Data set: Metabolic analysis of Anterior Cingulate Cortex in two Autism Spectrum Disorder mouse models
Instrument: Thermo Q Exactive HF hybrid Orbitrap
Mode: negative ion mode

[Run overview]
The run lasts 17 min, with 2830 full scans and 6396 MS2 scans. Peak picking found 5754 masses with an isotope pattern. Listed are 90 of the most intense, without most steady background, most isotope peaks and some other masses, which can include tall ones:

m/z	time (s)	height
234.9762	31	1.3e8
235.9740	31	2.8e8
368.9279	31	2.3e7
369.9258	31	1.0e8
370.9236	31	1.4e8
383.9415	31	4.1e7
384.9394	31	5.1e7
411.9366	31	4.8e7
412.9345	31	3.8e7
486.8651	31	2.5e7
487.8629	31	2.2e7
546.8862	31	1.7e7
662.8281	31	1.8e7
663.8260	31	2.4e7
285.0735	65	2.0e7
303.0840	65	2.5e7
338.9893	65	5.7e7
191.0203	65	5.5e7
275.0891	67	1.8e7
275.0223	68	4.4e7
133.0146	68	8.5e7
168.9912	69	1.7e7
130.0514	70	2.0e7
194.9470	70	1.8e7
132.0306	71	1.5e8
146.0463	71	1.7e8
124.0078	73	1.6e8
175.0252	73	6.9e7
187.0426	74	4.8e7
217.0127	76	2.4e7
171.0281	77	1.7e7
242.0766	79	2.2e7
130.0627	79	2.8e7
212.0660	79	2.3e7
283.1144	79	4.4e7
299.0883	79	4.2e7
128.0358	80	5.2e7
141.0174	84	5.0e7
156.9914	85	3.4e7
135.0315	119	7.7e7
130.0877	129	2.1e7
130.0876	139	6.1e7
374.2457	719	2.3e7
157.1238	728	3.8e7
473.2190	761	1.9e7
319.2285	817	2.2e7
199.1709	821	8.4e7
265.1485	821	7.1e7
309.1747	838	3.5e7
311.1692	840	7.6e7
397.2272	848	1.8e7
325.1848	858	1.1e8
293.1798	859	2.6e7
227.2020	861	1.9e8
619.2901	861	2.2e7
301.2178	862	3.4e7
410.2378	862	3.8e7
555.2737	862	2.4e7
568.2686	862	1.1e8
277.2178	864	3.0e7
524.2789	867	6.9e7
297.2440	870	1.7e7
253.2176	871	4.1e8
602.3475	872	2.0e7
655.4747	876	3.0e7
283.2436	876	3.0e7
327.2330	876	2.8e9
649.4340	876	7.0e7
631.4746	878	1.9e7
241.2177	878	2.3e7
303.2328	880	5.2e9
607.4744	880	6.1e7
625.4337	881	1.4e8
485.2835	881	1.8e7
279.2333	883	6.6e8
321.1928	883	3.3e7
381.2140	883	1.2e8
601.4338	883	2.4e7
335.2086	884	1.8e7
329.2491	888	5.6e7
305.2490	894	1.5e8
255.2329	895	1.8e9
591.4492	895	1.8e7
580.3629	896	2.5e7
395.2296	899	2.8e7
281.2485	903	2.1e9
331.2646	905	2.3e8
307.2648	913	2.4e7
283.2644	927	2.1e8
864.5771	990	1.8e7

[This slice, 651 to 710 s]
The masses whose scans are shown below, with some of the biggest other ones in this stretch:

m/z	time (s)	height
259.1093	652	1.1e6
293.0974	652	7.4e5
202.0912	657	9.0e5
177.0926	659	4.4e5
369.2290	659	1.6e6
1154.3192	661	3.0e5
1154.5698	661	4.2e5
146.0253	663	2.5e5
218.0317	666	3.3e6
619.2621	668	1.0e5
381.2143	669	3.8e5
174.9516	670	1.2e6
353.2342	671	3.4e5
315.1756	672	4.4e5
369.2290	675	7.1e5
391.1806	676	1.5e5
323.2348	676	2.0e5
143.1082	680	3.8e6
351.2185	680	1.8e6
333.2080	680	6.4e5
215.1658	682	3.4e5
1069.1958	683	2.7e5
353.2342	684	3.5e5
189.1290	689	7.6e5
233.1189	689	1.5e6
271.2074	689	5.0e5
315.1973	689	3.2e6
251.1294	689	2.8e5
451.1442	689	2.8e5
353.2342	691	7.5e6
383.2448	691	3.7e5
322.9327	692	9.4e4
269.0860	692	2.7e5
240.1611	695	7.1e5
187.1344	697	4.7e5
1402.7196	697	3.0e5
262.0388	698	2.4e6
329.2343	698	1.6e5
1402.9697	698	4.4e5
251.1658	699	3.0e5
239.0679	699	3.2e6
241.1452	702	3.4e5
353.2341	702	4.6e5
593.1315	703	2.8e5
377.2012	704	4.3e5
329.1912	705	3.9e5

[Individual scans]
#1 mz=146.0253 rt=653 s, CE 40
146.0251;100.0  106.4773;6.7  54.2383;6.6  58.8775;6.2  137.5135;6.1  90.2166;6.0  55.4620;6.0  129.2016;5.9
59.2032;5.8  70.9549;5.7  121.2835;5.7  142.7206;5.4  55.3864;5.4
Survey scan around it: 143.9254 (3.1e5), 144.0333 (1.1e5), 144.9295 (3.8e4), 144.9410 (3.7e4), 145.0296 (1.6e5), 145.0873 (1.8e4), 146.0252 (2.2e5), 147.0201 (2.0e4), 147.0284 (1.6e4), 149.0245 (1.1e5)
Best ion formula, uncertain: C8H4NO2-. This scan alone may not settle the call.

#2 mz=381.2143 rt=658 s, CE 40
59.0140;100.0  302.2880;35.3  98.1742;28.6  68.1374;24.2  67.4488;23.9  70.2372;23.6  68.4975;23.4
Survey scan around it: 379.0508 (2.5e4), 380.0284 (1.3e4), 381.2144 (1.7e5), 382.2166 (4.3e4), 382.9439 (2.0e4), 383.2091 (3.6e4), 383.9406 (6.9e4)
Best ion formula, uncertain: C17H33O9-. This scan alone may not settle the call. Much of the strong signal is not assigned to this ion.

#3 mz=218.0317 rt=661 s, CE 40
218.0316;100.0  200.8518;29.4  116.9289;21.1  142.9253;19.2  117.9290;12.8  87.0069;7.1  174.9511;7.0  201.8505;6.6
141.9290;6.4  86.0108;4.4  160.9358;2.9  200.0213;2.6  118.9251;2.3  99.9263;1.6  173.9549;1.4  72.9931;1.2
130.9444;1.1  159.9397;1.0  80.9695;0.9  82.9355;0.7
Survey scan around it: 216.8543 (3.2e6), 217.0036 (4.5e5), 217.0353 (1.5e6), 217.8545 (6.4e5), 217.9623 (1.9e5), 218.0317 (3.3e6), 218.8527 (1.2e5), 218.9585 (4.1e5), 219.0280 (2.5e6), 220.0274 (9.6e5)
Reads as inorganic or metal-containing ion. Confidence 0.80.

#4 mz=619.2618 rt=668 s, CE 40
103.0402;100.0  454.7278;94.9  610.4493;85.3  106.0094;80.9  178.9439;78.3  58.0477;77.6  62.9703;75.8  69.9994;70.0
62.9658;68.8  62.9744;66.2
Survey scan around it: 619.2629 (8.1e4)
Best ion formula, uncertain: C28H43O15-. This scan alone may not settle the call. Much of the strong signal is not assigned to this ion.

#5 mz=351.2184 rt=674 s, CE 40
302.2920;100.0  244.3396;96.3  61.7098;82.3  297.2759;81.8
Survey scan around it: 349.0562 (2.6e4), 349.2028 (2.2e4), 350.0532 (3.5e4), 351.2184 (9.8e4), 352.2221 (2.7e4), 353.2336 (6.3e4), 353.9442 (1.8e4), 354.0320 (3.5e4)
Ion formula C20H31O5-; adduct and structure open. This scan alone may not settle the call. Much of the strong signal is not assigned to this ion.

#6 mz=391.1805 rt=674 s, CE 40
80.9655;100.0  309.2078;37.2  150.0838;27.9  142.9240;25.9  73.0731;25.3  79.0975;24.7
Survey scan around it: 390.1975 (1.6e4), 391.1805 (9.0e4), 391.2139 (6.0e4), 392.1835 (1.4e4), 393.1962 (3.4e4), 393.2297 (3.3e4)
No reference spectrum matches. Tentative formulas, best first: C18H31O7S- 0.08.

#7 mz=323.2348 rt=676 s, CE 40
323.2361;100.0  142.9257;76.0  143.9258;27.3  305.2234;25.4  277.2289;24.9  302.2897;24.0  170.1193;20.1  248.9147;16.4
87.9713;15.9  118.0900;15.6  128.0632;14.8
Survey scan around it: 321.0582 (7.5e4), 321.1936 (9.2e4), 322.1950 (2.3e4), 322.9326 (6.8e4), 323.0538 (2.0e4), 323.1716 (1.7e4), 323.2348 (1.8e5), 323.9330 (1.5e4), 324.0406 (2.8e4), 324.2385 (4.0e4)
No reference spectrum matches. No confident formula. Mass differences fit H2O to 305.2234, CH2O2 to 277.2289.

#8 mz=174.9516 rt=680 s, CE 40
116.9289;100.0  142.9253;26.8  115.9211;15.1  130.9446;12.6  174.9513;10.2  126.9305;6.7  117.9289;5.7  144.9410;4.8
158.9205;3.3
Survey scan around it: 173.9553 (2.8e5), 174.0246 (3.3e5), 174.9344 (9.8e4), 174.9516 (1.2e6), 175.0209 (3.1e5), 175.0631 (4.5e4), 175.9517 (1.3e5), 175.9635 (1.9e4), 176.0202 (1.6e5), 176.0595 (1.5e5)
Reads as inorganic or metal-containing ion. Confidence 0.80.

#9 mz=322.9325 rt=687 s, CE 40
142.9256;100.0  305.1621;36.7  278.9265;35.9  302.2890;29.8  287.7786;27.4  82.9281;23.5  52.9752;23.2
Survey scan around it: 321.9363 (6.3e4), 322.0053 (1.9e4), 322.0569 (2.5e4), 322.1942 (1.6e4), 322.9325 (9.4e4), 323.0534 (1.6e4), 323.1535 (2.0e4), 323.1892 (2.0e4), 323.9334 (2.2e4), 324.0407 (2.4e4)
Reads as inorganic or metal-containing ion. Confidence 0.65.

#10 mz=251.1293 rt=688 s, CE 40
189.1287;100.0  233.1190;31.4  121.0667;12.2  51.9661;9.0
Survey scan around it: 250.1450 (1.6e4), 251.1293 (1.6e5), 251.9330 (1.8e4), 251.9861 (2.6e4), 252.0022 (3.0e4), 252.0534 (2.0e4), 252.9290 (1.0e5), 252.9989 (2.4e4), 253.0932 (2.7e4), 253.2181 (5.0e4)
C14H19O4-; most likely C14H20O4 as [M-H]-. No structure assigned. Confidence 0.92.
Peak assignments: 121.0667 = C8H9O- | 189.1287 = C13H17O- | 233.1190 = C14H17O3-

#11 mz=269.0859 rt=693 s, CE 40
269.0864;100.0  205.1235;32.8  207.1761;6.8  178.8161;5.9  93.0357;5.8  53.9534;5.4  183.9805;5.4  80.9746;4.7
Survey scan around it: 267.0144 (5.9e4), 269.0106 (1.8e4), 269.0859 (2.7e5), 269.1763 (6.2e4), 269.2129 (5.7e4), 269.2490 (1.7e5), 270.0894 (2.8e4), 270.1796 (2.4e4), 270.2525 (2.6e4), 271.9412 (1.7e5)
Best ion formula, uncertain: C13H17O4S-. This scan alone may not settle the call. Confidence 0.81. The spectrum may be mixed.
Peak assignments: 93.0357 = C6H5O- | 205.1235 = C13H17O2- | 269.0864 = C13H17O4S- precursor

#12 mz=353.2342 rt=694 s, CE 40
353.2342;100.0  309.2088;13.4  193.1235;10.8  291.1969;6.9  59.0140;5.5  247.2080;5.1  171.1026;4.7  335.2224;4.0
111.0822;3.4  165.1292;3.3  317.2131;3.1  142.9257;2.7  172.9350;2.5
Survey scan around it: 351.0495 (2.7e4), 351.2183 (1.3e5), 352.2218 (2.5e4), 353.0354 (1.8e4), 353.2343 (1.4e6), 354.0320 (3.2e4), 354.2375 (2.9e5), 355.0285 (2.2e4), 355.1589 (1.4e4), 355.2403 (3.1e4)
Tentative: dinoprost (C20H34O5, [M-H]-), CCCCCC(O)C=CC1C(O)CC(O)C1CC=CCCCC(=O)O, or a close isomer. Compound class: Lipids and lipid-like molecules / Fatty Acyls.
Peak assignments: 59.0140 = C2H3O2- | 111.0822 = C7H11O- | 165.1292 = C11H17O- | 171.1026 = C9H15O3- | 193.1235 = C12H17O2- | 247.2080 = C17H27O- | 291.1969 = C18H27O3- | 309.2088 = C18H29O4- | 317.2131 = C20H29O3- | 353.2342 = C20H33O5- precursor

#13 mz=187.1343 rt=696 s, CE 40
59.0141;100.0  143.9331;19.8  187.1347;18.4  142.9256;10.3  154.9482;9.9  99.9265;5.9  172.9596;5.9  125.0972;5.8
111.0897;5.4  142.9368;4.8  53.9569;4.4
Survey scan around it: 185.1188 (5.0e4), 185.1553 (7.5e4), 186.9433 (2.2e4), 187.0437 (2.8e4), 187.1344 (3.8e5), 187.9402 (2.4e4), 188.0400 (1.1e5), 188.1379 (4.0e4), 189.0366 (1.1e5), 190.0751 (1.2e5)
Ion formula C10H19O3-; adduct and structure open. Confidence 0.99.
Peak assignments: 59.0141 = C2H3O2- | 125.0972 = C8H13O- | 187.1347 = C10H19O3- precursor

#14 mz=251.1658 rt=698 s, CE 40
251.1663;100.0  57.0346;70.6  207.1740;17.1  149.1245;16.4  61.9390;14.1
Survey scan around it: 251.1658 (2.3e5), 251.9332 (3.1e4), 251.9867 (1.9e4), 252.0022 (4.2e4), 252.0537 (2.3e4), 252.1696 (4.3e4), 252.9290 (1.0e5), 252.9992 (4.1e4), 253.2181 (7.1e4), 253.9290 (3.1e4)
C15H23O3-; most likely C15H24O3 as [M-H]-. No structure assigned. Confidence 0.91.
Candidates for C15H24O3 [M-H]-, with the chance of each: 7-methylidene-10-oxo-4-propan-2-ylundec-5-enoic acid, C=C(C=CC(CCC(=O)O)C(C)C)CCC(C)=O, p=35% | other, p=65%
Peak assignments: 57.0346 = C3H5O- | 251.1663 = C15H23O3- precursor

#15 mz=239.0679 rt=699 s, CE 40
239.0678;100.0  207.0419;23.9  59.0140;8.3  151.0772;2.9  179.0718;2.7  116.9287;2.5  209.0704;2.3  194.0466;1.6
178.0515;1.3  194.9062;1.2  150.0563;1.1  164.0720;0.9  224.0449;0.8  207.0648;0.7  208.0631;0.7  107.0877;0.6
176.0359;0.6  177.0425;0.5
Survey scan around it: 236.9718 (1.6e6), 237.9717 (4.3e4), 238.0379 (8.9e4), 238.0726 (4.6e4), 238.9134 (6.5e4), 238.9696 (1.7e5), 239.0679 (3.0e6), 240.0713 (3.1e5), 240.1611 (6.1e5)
Ion formula C10H11N2O5-; adduct and structure open. Confidence 1.00. Class: Phenols.
Peak assignments: 59.0140 = C2H3O2- | 150.0563 = C8H8NO2- | 151.0772 = C9H11O2- | 178.0515 = C9H8NO3- | 194.0466 = C9H8NO4- | 207.0419 = C9H7N2O4- | 239.0678 = C10H11N2O5- precursor

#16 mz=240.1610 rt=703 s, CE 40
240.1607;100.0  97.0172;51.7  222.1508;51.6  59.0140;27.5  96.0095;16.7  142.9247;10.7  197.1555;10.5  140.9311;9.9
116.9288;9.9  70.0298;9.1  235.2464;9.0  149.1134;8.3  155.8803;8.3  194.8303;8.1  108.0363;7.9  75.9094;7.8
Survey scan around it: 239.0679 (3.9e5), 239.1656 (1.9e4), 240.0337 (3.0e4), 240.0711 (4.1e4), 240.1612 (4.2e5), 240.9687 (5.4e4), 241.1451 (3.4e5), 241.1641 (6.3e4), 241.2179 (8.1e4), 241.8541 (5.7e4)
C13H22NO3-; most likely C13H23NO3 as [M-H]-. No structure assigned. Confidence 0.79.
Peak assignments: 59.0140 = C2H3O2- | 70.0298 = C3H4NO- | 96.0095 = C4H2NO2- | 97.0172 = C4H3NO2-• | 197.1555 = C12H21O2- | 222.1508 = C13H20NO2- | 240.1607 = C13H22NO3- precursor

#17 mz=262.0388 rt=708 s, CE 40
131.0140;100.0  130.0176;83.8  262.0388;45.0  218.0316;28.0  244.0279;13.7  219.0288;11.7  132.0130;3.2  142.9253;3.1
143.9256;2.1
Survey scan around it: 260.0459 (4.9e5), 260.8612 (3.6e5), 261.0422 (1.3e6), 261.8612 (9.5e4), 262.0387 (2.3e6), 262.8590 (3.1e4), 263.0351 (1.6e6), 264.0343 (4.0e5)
Reads as metal adduct ion. Confidence 0.60.

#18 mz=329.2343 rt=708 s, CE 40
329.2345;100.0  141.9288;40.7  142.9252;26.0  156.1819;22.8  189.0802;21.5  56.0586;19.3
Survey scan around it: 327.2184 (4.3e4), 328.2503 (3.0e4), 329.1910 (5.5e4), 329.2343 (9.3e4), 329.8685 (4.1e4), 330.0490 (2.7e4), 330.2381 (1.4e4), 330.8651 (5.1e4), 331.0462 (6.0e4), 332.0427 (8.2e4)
Best ion formula, uncertain: C18H33O5-. Much of the strong signal is not assigned to this ion. The spectrum may be mixed.

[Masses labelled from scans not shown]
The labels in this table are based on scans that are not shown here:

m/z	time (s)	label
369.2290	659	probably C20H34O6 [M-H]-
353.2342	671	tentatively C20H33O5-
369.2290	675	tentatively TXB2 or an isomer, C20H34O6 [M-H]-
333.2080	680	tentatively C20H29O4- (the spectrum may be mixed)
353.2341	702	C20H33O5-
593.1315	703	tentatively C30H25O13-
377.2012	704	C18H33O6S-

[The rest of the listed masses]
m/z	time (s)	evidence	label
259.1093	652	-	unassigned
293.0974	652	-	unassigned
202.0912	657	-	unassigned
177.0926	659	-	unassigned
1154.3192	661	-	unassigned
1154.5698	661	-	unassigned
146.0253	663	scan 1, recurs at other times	tentatively C8H4NO2- (perhaps background, or a peak's tail)
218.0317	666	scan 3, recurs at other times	probably an inorganic or metal-containing ion (perhaps background, or a peak's tail)
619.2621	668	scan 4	tentatively C28H43O15- (the spectrum may be mixed)
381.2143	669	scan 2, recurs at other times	tentatively C17H33O9- (the spectrum may be mixed) (perhaps background, or a peak's tail)
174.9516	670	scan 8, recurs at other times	probably an inorganic or metal-containing ion (perhaps background, or a peak's tail)
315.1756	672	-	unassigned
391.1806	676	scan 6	unassigned
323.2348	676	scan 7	unassigned
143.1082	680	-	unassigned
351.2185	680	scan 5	probably C20H31O5- (the spectrum may be mixed)
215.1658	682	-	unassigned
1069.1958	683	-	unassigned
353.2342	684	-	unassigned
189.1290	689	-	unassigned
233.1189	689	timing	probably [M-H-H2O]- of the molecule that gives 251.1294 (C14H20O4)
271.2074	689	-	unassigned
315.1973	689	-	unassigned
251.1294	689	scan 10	probably C14H20O4 [M-H]-
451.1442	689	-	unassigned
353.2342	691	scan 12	tentatively dinoprost or an isomer, C20H34O5 [M-H]-
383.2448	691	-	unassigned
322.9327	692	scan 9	probably an inorganic or metal-containing ion
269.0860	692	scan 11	tentatively C13H17O4S- (the spectrum may be mixed)
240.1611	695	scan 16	probably C13H23NO3 [M-H]-
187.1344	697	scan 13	C10H19O3-
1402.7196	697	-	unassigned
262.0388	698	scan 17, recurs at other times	probably a metal adduct ion (perhaps background, or a peak's tail)
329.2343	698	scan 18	tentatively C18H33O5- (the spectrum may be mixed)
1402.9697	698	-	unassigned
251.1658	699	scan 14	probably C15H24O3 [M-H]-
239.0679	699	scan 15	C10H11N2O5-
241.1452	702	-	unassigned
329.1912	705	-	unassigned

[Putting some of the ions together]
- At 689 s, 2 masses probably come from one molecule, C14H20O4: 251.1294 [M-H]- and 233.1189 [M-H-H2O]-.